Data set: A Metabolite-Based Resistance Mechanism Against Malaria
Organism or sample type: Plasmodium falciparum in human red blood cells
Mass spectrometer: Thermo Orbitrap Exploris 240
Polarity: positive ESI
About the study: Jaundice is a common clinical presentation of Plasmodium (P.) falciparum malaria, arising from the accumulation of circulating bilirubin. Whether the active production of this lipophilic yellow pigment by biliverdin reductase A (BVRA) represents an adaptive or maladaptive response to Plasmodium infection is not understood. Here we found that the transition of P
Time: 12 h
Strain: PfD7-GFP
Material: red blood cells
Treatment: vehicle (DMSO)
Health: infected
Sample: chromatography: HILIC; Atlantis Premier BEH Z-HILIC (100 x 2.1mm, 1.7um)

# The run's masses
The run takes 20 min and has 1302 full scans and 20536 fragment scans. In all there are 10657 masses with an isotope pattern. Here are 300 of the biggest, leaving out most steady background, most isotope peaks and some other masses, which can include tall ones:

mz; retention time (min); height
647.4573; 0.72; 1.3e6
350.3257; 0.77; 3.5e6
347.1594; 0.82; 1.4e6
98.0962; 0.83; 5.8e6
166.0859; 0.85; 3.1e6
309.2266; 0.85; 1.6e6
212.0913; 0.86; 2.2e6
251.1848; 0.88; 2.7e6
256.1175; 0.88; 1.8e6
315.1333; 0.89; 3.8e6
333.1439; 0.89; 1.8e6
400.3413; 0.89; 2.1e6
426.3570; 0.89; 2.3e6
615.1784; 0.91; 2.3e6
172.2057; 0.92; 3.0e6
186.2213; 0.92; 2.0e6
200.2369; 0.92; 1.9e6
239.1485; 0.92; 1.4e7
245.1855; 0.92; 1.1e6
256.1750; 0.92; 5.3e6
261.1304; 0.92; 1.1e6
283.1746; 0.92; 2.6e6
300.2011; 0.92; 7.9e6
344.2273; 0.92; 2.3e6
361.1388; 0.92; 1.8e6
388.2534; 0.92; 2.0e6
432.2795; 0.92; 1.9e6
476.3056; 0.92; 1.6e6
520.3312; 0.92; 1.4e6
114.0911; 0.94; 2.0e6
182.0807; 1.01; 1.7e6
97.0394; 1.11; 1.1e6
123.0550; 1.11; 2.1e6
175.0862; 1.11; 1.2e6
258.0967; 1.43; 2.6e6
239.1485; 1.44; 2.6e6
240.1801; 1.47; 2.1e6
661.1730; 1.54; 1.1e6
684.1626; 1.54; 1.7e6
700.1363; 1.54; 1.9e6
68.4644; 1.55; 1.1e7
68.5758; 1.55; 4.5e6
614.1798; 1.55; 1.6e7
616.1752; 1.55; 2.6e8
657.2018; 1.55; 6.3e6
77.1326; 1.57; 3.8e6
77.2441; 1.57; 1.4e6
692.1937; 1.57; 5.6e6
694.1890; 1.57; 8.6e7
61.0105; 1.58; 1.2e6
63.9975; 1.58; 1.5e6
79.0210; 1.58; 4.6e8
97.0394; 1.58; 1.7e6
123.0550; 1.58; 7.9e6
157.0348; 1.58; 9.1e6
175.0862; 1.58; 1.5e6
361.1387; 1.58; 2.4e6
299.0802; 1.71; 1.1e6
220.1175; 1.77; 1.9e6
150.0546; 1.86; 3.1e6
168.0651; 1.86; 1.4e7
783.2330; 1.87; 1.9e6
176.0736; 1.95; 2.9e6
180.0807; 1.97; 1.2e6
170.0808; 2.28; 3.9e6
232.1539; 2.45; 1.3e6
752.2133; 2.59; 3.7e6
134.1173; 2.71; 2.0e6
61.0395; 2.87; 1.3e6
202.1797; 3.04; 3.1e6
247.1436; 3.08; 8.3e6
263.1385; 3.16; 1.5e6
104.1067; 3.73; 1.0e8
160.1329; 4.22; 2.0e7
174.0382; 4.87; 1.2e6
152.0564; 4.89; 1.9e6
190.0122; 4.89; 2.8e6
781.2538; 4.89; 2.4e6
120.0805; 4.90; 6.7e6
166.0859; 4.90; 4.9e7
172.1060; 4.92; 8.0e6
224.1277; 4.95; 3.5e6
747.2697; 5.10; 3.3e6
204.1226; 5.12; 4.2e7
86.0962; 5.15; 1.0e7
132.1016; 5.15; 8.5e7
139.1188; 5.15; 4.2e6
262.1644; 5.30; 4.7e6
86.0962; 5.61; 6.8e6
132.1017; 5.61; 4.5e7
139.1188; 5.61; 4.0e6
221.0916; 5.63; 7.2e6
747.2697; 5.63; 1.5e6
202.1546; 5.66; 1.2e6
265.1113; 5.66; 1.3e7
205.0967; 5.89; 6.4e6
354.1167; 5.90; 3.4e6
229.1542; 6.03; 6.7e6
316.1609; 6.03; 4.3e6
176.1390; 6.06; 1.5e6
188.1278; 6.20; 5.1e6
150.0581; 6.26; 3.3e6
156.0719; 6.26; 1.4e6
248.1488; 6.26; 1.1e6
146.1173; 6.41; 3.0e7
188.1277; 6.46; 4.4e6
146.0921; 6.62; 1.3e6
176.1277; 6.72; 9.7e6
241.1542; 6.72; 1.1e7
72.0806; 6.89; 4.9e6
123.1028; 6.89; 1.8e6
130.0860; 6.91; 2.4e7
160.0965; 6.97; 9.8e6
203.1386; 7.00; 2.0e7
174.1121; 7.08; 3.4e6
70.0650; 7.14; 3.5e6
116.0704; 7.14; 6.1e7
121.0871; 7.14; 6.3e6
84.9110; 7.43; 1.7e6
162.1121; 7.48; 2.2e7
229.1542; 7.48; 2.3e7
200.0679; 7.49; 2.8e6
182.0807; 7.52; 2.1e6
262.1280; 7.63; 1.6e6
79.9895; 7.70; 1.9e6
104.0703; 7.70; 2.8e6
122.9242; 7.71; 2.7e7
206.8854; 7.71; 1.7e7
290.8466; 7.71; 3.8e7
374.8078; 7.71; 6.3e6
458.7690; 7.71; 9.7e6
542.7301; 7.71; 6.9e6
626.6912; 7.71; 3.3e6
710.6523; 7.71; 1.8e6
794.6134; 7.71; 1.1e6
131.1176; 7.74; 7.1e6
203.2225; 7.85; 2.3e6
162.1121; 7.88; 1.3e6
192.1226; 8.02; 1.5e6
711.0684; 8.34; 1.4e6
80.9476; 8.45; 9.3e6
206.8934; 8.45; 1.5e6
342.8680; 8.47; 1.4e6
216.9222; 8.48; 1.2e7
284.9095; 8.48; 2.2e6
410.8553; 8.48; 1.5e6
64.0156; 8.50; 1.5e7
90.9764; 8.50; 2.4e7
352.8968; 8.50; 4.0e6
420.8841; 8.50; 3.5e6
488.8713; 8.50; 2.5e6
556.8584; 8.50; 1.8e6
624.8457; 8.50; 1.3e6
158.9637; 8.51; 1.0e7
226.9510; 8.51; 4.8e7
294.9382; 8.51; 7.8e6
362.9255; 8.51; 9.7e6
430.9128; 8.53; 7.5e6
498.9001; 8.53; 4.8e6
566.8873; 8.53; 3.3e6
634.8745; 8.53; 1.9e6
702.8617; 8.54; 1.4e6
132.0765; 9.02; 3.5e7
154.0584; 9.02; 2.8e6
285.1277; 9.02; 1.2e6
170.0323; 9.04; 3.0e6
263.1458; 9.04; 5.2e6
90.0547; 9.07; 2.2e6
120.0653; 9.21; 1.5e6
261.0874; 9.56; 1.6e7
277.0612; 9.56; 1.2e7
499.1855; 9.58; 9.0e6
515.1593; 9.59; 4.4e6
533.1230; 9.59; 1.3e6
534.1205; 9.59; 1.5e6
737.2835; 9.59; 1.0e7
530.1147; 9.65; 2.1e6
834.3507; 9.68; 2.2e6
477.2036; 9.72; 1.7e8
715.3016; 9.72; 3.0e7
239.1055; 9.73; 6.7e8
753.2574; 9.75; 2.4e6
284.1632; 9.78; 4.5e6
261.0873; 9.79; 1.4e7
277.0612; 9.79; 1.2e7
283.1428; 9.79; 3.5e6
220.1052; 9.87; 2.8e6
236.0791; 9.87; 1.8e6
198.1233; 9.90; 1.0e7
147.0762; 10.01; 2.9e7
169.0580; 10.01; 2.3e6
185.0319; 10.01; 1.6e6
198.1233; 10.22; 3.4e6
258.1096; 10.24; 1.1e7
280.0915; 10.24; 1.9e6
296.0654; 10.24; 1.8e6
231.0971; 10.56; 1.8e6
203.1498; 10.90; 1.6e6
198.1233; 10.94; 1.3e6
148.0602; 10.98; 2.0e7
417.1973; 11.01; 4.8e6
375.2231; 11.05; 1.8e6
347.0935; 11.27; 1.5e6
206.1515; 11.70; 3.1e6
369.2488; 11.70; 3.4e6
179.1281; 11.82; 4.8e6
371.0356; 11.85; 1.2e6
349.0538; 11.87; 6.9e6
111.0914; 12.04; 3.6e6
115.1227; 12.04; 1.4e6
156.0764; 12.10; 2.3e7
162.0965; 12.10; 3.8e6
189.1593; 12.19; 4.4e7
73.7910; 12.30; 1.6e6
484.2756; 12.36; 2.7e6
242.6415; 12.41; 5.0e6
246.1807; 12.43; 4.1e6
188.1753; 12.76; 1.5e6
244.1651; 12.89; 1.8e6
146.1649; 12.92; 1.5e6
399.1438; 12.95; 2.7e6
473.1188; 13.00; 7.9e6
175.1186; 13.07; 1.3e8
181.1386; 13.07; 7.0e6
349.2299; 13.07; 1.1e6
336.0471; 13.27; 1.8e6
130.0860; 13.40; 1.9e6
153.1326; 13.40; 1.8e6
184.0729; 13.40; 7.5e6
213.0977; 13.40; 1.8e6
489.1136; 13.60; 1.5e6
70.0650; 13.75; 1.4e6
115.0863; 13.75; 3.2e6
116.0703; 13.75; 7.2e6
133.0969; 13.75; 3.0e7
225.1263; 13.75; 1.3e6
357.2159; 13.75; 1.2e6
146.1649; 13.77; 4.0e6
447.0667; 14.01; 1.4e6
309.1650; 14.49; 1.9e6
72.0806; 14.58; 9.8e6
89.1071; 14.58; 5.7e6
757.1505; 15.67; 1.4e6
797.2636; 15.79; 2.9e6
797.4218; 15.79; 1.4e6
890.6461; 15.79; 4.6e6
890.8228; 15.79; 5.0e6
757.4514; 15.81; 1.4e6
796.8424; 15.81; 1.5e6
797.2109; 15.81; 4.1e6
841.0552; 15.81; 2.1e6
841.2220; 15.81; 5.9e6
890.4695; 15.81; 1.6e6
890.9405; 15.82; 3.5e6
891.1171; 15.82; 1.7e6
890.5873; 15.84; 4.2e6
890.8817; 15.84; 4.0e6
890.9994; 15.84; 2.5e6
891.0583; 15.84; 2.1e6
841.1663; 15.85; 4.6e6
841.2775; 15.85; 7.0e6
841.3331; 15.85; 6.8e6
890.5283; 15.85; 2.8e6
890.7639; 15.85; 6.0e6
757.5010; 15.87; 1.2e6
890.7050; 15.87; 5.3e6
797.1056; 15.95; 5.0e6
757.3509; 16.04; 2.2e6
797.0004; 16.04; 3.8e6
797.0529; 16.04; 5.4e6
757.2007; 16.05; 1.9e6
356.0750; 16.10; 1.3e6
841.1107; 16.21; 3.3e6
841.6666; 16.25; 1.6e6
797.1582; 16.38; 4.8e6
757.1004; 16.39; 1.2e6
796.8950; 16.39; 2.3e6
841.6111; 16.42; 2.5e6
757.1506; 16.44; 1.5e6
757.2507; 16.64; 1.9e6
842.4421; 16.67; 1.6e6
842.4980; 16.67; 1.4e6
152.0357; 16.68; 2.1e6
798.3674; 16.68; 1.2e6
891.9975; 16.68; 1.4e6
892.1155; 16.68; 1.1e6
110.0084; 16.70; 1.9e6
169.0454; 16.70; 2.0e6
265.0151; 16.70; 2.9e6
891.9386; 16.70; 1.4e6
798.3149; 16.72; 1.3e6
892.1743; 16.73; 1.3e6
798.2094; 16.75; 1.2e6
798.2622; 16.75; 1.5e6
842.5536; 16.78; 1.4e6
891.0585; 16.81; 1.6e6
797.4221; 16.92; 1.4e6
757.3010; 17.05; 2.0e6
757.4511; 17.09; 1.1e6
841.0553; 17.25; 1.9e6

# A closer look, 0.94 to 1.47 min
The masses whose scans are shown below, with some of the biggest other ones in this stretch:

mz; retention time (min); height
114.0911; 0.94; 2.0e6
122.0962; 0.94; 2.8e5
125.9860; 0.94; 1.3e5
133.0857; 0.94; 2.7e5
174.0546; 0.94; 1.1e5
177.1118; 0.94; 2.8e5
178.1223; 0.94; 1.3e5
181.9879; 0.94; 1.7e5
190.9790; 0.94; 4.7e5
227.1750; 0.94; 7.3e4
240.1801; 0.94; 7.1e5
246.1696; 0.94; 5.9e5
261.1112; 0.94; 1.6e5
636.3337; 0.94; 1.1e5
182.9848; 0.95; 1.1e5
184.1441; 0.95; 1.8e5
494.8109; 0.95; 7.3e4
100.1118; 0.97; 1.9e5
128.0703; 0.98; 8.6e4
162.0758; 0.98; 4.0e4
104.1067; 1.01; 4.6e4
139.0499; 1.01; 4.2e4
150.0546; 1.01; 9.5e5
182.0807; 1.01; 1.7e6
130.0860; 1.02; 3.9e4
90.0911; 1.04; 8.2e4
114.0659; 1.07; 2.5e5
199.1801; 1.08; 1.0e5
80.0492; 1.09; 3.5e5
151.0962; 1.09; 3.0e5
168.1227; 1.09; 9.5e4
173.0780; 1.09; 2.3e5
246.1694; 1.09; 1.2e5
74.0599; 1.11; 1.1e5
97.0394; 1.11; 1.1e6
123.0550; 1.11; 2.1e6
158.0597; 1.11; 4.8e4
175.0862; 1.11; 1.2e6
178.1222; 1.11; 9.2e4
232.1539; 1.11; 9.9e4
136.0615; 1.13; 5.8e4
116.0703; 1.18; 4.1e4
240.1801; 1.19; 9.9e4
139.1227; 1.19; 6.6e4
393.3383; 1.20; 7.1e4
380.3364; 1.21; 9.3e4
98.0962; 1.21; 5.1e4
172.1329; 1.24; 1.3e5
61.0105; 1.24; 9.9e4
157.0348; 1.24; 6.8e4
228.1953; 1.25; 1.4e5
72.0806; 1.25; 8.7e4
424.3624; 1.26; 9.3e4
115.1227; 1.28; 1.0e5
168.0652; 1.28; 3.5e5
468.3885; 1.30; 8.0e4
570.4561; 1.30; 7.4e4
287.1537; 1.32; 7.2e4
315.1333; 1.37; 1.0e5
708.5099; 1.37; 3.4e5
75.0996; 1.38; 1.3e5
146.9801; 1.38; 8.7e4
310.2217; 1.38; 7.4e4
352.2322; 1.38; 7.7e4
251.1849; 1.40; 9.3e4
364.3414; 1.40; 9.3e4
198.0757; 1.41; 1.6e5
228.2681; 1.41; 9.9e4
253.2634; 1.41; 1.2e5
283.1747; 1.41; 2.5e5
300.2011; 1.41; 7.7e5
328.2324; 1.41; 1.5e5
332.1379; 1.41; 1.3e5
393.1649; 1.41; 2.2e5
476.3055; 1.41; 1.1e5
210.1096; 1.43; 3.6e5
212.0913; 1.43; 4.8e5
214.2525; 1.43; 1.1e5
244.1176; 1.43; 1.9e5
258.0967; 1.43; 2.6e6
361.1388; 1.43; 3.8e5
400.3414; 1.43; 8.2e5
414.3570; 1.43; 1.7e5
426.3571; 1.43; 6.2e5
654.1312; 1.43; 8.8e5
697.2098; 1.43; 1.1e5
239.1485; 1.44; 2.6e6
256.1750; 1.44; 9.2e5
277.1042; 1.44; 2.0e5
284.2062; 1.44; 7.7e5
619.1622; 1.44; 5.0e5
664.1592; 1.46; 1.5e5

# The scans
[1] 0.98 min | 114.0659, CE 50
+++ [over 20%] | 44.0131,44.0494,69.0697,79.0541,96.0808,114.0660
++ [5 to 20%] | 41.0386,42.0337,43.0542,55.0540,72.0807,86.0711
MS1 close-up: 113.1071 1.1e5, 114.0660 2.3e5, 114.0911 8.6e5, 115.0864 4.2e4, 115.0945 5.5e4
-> Ion C4H8N3O+, likely [M+H]+ of C4H7N3O; structure open. Confidence 0.98.
Peaks: 41.0386 = C3H5+ (CH3N3O lost); 42.0337 = C2H4N+ (C2H4N2O lost); 43.0542 = C3H7+ (CHN3O lost); 44.0131 = CH2NO+ (C3H6N2 lost); 44.0494 = C2H6N+ (C2H2N2O lost); 86.0711 = C3H8N3+ (CO lost); 114.0660 = precursor
Candidates for C4H7N3O [M+H]+, with the chance of each: Creatinine, CN1CC(=O)NC1=N 0.49; none of these 0.51

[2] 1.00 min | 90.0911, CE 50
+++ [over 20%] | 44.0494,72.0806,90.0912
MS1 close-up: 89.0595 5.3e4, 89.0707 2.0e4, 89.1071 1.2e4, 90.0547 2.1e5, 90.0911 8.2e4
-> Ion C4H12NO+, likely [M+H]+ of C4H11NO; structure open. Confidence 0.99. Class: Organonitrogen compounds.
Peaks: 44.0494 = C2H6N+ (C2H6O lost); 72.0806 = C4H10N+ (H2O lost); 90.0912 = precursor
Candidates for C4H11NO [M+H]+, with the chance of each: Dimethylethanolamine, CN(C)CCO 0.38; 2-(ethylamino)ethanol, CCNCCO 0.12; 3-(methylamino)propan-1-ol, CNCCCO 0.04; none of these 0.46

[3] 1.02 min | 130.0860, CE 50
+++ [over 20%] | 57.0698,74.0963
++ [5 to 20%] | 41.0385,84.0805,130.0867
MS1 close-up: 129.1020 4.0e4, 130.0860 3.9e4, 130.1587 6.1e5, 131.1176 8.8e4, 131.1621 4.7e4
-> Ion C6H12NO2+, likely [M+H]+ of C6H11NO2; structure open. Confidence 0.96.
Peaks: 41.0385 = C3H5+ (C3H7NO2 lost); 57.0698 = C4H9+ (C2H3NO2 lost); 74.0963 = C4H12N+ (C2O2 lost); 84.0805 = C5H10N+ (CH2O2 lost); 130.0867 = precursor
Candidates for C6H11NO2 [M+H]+, with the chance of each: Pipecolic acid, O=C(O)C1CCCCN1 0.21; 2-imino-4-methylpentanoic acid, CC(C)CC(=N)C(=O)O 0.03; none of these 0.76

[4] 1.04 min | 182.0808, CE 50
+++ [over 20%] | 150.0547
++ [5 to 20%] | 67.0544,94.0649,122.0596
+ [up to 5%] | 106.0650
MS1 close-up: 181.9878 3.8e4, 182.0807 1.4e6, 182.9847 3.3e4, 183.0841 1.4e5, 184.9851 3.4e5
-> Ion C9H12NO3+, likely [M+H]+ of C9H11NO3; structure open. Confidence 0.98.
Peaks: 67.0544 = C5H7+; 94.0649 = C6H8N+ (C3H4O3 lost); 122.0596 = C7H8NO+ (C2H4O2 lost); 150.0547 = C8H8NO2+ (CH4O lost)
Candidates for C9H11NO3 [M+H]+, with the chance of each: 3-hydroxy-5-(methoxymethyl)-2-methylpyridine-4-carbaldehyde, COCc1cnc(C)c(O)c1C=O 0.13; 1-methoxy-6-methyl-1,3-dihydrofuro[3,4-c]pyridin-7-ol, COC1OCc2cnc(C)c(O)c21 0.07; none of these 0.80

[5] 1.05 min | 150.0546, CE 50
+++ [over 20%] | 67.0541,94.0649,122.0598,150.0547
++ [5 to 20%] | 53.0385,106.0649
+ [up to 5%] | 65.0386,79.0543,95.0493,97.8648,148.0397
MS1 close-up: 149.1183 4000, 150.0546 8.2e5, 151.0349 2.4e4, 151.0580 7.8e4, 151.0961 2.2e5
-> Appears at about the same time as scan 4, which has this ion among its fragments, so it may be a piece formed before the scan. Without that clue: Ion formula C8H8NO2+; adduct and structure open. Confidence 1.00.
Peaks: 53.0385 = C4H5+ (C4H3NO2 lost); 65.0386 = C5H5+ (C3H3NO2 lost); 67.0541 = C5H7+ (C3HNO2 lost); 79.0543 = C6H7+ (C2HNO2 lost); 94.0649 = C6H8N+ (C2O2 lost); 106.0649 = C7H8N+ (CO2 lost); 122.0598 = C7H8NO+ (CO lost); 150.0547 = precursor

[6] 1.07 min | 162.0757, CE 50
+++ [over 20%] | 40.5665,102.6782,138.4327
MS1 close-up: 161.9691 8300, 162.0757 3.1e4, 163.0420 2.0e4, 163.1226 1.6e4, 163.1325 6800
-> Best ion formula, uncertain: C6H12NO4+. Another ion of the same compound would help confirm this. Much of the strong signal is not assigned to this ion.

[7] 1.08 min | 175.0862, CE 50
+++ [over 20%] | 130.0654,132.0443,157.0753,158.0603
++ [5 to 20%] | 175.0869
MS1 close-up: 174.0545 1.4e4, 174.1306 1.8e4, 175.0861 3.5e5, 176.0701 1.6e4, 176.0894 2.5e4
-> Ion formula C10H11N2O+; adduct and structure open. Confidence 0.99.
Peaks: 130.0654 = C9H8N+ (CH3NO lost); 132.0443 = C8H6NO+ (C2H5N lost); 157.0753 = C10H9N2+ (H2O lost); 158.0603 = C10H8NO+ (NH3 lost); 175.0869 = precursor

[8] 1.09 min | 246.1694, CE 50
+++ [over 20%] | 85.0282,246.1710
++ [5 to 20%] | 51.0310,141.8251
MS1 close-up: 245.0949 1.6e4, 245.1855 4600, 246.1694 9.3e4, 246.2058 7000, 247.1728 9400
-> Ion formula C12H24NO4+; adduct and structure open. Confidence 0.93.
Peaks: 85.0282 = C4H5O2+; 246.1710 = precursor

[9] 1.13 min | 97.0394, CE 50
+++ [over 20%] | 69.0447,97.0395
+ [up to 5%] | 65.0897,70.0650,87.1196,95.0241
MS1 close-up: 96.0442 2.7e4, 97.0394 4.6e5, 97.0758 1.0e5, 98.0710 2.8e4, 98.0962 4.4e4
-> Ion C4H5N2O+, likely [M+H]+ of C4H4N2O; structure open. Confidence 0.93.
Peaks: 69.0447 = C3H5N2+ (CO lost); 97.0395 = precursor

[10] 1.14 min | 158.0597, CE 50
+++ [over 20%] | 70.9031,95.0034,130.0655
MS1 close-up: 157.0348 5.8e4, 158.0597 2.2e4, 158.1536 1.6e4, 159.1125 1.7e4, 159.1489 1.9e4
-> Appears at about the same time as scan 7, which has this ion among its fragments, so it may be a piece formed before the scan. Without that clue: Best ion formula, uncertain: C10H8NO+. Confidence 0.75. The spectrum may be mixed.
Peaks: 130.0655 = C9H8N+ (CO lost)

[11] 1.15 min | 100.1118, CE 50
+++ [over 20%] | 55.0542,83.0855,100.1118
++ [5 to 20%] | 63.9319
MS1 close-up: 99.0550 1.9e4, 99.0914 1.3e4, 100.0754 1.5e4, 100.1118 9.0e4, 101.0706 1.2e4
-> Ion formula C6H14N+; adduct and structure open. Confidence 1.00.
Peaks: 55.0542 = C4H7+ (C2H7N lost); 83.0855 = C6H11+ (NH3 lost); 100.1118 = precursor

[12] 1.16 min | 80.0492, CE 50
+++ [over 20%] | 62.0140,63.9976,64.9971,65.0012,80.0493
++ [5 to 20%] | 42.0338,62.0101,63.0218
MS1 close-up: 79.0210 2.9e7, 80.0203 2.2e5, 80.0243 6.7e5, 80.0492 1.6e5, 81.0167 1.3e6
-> Best ion formula, uncertain: C5H6N+. Possibly formed in the source. The spectrum may be mixed.

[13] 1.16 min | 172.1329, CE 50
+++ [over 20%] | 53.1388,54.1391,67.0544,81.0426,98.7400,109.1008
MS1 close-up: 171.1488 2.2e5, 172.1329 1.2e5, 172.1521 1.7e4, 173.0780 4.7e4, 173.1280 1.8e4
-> Ion formula C9H18NO2+; adduct and structure open. Much of the strong signal is not assigned to this ion.

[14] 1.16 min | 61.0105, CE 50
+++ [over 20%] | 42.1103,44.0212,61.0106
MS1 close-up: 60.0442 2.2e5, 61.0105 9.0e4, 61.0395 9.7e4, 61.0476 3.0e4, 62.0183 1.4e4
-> Best ion formula, uncertain: C2H5S+. Another ion of the same compound would help confirm this. The spectrum may be mixed.

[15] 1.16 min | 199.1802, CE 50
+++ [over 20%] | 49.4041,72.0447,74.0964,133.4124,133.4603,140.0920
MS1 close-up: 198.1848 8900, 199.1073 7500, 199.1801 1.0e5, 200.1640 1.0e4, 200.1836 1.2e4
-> Ion C11H23N2O+, likely [M+H]+ of C11H22N2O; structure open. Confidence 0.72.
Peaks: 72.0447 = C3H6NO+; 74.0964 = C4H12N+
Candidates for C11H22N2O [M+H]+, with the chance of each: 3-cyclohexyl-1,1-diethylurea, CCN(CC)C(=O)NC1CCCCC1 0.15; none of these 0.85

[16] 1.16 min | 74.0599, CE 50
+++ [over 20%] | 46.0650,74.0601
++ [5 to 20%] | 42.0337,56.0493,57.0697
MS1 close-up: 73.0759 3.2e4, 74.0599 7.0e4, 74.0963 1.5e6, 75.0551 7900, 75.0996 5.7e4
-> Ion C3H8NO+, likely [M+H]+ of C3H7NO; structure open. Confidence 0.98. The spectrum may be mixed.
Peaks: 42.0337 = C2H4N+ (CH4O lost); 46.0650 = C2H8N+ (CO lost); 56.0493 = C3H6N+ (H2O lost); 74.0601 = precursor
Candidates for C3H7NO [M+H]+, with the chance of each: Dimethylformamide, CN(C)C=O 0.49; N-Methylacetamide, CNC(C)=O 0.11; none of these 0.40

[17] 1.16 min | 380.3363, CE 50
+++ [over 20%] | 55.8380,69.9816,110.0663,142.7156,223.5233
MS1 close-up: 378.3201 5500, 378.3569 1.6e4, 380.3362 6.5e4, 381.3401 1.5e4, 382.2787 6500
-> Best ion formula, uncertain: C20H46NO5+. Another ion of the same compound would help confirm this. Much of the strong signal is not assigned to this ion.

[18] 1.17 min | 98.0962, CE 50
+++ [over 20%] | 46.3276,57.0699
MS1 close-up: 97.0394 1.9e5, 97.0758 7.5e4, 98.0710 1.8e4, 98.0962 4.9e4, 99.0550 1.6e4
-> Ion formula C6H12N+; adduct and structure open. This scan alone may not settle the call. Confidence 0.97.
Peaks: 57.0699 = C4H9+ (C2H3N lost)

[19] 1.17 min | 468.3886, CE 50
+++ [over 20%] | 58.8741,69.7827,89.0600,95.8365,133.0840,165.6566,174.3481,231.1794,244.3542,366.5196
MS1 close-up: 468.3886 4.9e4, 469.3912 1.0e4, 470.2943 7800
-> Ion C24H54NO7+, likely [M+NH4]+ of C24H50O7; structure open. Much of the strong signal is not assigned to this ion.

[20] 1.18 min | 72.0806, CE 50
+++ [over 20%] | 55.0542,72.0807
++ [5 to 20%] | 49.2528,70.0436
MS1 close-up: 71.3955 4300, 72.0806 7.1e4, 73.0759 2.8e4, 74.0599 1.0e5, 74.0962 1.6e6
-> Ion formula C4H10N+; adduct and structure open. This scan alone may not settle the call. Confidence 0.98.
Peaks: 55.0542 = C4H7+ (NH3 lost); 72.0807 = precursor

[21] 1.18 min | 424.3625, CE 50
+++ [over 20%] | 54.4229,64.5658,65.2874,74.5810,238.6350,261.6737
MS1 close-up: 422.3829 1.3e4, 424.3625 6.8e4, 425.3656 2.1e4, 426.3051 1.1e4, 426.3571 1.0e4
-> Best ion formula, uncertain: C22H50NO6+. This scan alone may not settle the call. Much of the strong signal is not assigned to this ion.

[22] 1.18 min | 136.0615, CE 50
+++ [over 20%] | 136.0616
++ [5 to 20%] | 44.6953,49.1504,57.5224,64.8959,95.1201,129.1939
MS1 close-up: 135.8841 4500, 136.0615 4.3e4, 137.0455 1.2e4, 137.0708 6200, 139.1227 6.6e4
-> Ion formula C5H6N5+; adduct and structure open. This scan alone may not settle the call.

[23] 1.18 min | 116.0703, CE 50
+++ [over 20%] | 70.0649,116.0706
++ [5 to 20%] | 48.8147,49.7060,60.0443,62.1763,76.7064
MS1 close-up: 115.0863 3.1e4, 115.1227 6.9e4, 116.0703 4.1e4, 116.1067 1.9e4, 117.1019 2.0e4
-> Best structure, with high confidence: Proline, O=C(O)C1CCCN1 (C5H9NO2, [M+H]+). Confidence 0.91. Class: Carboxylic acids and derivatives.
Peaks: 60.0443 = C2H6NO+ (C3H4O lost); 70.0649 = C4H8N+ pyrrolinium (proline/pyrrolidine immonium); 116.0706 = precursor
Candidates for C5H9NO2 [M+H]+, with the chance of each: Proline, O=C(O)C1CCCN1 0.91; none of these 0.09

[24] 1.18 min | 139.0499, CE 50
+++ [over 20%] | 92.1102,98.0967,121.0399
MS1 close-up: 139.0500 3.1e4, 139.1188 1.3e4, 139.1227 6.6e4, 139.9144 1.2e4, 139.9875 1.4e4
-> Ion C6H7N2O2+, likely [M+H]+ of C6H6N2O2; structure open. The spectrum may be mixed.

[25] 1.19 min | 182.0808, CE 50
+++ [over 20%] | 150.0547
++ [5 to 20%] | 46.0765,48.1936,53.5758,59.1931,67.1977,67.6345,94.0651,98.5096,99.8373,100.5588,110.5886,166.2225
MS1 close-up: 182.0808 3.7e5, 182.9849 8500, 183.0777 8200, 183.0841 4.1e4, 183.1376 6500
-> Ion C9H12NO3+, likely [M+H]+ of C9H11NO3; structure open. Confidence 0.86.
Peaks: 94.0651 = C6H8N+ (C3H4O3 lost); 150.0547 = C8H8NO2+ (CH4O lost)

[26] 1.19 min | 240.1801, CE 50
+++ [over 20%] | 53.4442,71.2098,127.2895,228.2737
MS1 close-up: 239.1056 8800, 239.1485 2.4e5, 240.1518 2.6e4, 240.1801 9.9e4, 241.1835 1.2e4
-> Ion formula C10H26NO5+; adduct and structure open. This scan alone may not settle the call. Much of the strong signal is not assigned to this ion.

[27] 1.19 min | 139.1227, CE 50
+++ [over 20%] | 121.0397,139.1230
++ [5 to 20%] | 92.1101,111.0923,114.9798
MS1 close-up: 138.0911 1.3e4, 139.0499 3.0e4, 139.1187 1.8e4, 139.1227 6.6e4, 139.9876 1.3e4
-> Ion formula C8H15N2+; adduct and structure open. This scan alone may not settle the call.

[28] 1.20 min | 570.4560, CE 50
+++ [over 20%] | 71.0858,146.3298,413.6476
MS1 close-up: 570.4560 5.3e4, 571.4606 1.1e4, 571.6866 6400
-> Best ion formula, uncertain: C29H64NO9+. This scan alone may not settle the call. Much of the strong signal is not assigned to this ion.

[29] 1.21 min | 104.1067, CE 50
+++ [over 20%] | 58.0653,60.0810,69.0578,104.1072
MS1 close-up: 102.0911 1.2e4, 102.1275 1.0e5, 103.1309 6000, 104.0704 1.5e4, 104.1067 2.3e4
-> Ion formula C5H14NO+; adduct and structure open. Confidence 1.00.
Peaks: 58.0653 = C3H8N+ (C2H6O lost); 60.0810 = C3H10N+ (C2H4O lost); 104.1072 = precursor

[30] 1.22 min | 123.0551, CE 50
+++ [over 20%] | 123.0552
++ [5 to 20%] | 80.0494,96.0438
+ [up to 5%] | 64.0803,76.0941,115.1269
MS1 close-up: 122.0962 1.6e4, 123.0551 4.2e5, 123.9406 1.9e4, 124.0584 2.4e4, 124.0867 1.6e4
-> Ion C6H7N2O+, likely [M+H]+ of C6H6N2O; structure open. Confidence 0.96.
Peaks: 80.0494 = C5H6N+ (HNCO lost); 96.0438 = C5H6NO+ (HCN lost); 123.0552 = precursor
Candidates for C6H6N2O [M+H]+, with the chance of each: Nicotinamide, NC(=O)c1cccnc1 0.49; Isonicotinamide, NC(=O)c1ccncc1 0.35; none of these 0.16

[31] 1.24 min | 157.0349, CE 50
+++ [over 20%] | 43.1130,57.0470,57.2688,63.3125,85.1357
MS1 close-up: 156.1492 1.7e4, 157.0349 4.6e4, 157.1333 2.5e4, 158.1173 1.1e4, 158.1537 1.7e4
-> Best ion formula, uncertain: C4H13O2S2+. Another ion of the same compound would help confirm this. Much of the strong signal is not assigned to this ion.

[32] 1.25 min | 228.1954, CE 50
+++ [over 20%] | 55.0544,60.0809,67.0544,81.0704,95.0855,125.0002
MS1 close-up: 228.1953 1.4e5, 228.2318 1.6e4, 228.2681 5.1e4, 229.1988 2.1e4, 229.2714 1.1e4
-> Ion formula C13H26NO2+; adduct and structure open. Confidence 1.00.
Peaks: 55.0544 = C4H7+; 67.0544 = C5H7+; 81.0704 = C6H9+; 95.0855 = C7H11+

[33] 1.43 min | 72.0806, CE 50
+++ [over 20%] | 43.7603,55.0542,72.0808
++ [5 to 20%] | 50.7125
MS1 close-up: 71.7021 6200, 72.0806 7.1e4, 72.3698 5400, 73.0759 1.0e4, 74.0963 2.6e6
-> Ion formula C4H10N+; adduct and structure open. This scan alone may not settle the call.

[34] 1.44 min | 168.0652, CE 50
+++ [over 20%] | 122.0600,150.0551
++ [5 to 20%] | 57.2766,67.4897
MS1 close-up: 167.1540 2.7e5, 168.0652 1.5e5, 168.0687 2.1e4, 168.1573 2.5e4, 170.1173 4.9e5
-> Ion C8H10NO3+, likely [M+H]+ of C8H9NO3; structure open. Confidence 0.75.
Peaks: 122.0600 = C7H8NO+ (CH2O2 lost); 150.0551 = C8H8NO2+ (H2O lost)

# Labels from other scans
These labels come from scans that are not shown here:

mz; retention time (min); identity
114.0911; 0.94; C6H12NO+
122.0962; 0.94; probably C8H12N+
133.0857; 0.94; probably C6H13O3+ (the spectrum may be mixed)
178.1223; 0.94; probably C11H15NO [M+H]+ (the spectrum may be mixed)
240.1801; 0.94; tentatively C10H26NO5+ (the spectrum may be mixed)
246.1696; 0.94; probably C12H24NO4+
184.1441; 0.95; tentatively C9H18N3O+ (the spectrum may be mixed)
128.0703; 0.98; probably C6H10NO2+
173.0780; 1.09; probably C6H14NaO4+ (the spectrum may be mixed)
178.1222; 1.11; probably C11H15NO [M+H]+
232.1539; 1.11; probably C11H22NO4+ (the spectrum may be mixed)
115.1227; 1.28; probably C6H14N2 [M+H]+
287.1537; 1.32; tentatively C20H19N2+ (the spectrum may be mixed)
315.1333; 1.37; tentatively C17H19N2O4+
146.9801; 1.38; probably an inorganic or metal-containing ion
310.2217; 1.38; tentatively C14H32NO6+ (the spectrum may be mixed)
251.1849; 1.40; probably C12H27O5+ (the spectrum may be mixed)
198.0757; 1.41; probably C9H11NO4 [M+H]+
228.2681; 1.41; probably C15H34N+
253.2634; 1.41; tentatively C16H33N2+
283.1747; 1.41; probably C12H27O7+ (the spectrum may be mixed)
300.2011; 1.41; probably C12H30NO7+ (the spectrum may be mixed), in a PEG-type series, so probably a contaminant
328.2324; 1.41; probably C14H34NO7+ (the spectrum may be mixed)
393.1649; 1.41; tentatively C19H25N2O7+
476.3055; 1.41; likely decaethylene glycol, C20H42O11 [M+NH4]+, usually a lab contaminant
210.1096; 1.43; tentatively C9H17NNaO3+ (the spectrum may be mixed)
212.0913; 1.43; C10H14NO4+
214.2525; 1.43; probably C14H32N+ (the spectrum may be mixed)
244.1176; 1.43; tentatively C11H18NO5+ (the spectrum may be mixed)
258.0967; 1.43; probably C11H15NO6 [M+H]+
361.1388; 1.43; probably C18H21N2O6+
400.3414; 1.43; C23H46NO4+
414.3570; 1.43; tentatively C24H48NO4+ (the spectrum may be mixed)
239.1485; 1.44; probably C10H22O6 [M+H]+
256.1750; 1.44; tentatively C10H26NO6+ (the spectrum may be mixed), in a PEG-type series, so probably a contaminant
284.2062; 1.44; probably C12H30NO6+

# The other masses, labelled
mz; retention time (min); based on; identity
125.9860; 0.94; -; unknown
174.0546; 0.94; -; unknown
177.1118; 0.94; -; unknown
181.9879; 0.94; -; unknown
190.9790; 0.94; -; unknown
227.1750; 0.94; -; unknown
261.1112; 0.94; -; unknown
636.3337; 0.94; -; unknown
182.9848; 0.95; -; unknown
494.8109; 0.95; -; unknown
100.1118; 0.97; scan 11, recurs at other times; C6H14N+ (perhaps background, or a peak's tail)
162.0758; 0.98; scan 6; tentatively C6H12NO4+ (the spectrum may be mixed)
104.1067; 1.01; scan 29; C5H14NO+
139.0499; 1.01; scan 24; probably C6H6N2O2 [M+H]+ (the spectrum may be mixed)
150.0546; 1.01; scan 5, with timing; C8H8NO2+, probably an in-source fragment of the molecule that gives 182.0807 (C9H11NO3)
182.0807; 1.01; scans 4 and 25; probably C9H11NO3 [M+H]+
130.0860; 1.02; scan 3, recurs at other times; probably C6H11NO2 [M+H]+ (perhaps background, or a peak's tail)
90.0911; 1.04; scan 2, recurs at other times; probably C4H11NO [M+H]+ (perhaps background, or a peak's tail)
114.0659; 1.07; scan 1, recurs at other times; probably C4H7N3O [M+H]+ (perhaps background, or a peak's tail)
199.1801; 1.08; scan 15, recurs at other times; probably C11H22N2O [M+H]+ (perhaps background, or a peak's tail)
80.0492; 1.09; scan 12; tentatively C5H6N+ (the spectrum may be mixed)
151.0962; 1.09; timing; probably [M+H]+ of the molecule that gives 173.0780 (C6H14O4)
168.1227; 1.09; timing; probably [M+NH4]+ of the molecule that gives 173.0780 (C6H14O4)
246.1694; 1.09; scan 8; C12H24NO4+
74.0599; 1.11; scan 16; probably C3H7NO [M+H]+ (the spectrum may be mixed)
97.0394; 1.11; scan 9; probably C4H4N2O [M+H]+
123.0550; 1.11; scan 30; probably C6H6N2O [M+H]+
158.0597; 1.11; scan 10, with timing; C10H8NO+, probably an in-source fragment of the molecule that gives 175.0862 (C10H11N2O+)
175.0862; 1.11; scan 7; C10H11N2O+
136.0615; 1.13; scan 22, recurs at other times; probably C5H6N5+ (perhaps background, or a peak's tail)
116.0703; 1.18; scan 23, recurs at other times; Proline, C5H9NO2 [M+H]+ (perhaps background, or a peak's tail)
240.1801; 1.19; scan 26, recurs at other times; probably C10H26NO5+ (the spectrum may be mixed) (perhaps background, or a peak's tail)
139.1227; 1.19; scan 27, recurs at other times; probably C8H15N2+ (perhaps background, or a peak's tail)
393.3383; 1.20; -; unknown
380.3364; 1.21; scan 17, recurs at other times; tentatively C20H46NO5+ (the spectrum may be mixed) (perhaps background, or a peak's tail)
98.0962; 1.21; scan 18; probably C6H12N+
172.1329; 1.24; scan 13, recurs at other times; probably C9H18NO2+ (the spectrum may be mixed) (perhaps background, or a peak's tail)
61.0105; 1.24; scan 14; tentatively C2H5S+ (the spectrum may be mixed)
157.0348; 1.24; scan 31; tentatively C4H13O2S2+ (the spectrum may be mixed)
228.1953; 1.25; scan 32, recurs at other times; C13H26NO2+ (perhaps background, or a peak's tail)
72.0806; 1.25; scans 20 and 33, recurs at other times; probably C4H10N+ (perhaps background, or a peak's tail)
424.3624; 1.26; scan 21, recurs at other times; tentatively C22H50NO6+ (the spectrum may be mixed) (perhaps background, or a peak's tail)
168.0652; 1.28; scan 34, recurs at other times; probably C8H9NO3 [M+H]+ (perhaps background, or a peak's tail)
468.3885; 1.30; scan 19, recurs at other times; probably C24H50O7 [M+NH4]+ (the spectrum may be mixed) (perhaps background, or a peak's tail)
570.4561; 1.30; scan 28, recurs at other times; tentatively C29H64NO9+ (the spectrum may be mixed) (perhaps background, or a peak's tail)
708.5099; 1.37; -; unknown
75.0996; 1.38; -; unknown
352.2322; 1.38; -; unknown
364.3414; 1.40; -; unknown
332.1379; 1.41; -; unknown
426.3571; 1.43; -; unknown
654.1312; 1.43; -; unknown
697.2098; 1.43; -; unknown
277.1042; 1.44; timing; probably [M+K]+ of the molecule that gives 239.1485 (C10H22O6)
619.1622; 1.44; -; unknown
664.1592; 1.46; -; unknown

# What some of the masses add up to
- At 1.01 min, 2 masses probably come from one molecule, C9H11NO3: 182.0807 [M+H]+ and 150.0546 fragment.
- At 1.09 min, 3 masses probably come from one molecule, C6H14O4: 173.0780 [M+Na]+, 151.0962 [M+H]+ and 168.1227 [M+NH4]+.
- At 1.44 min, 2 masses probably come from one molecule, C10H22O6: 239.1485 [M+H]+ and 277.1042 [M+K]+.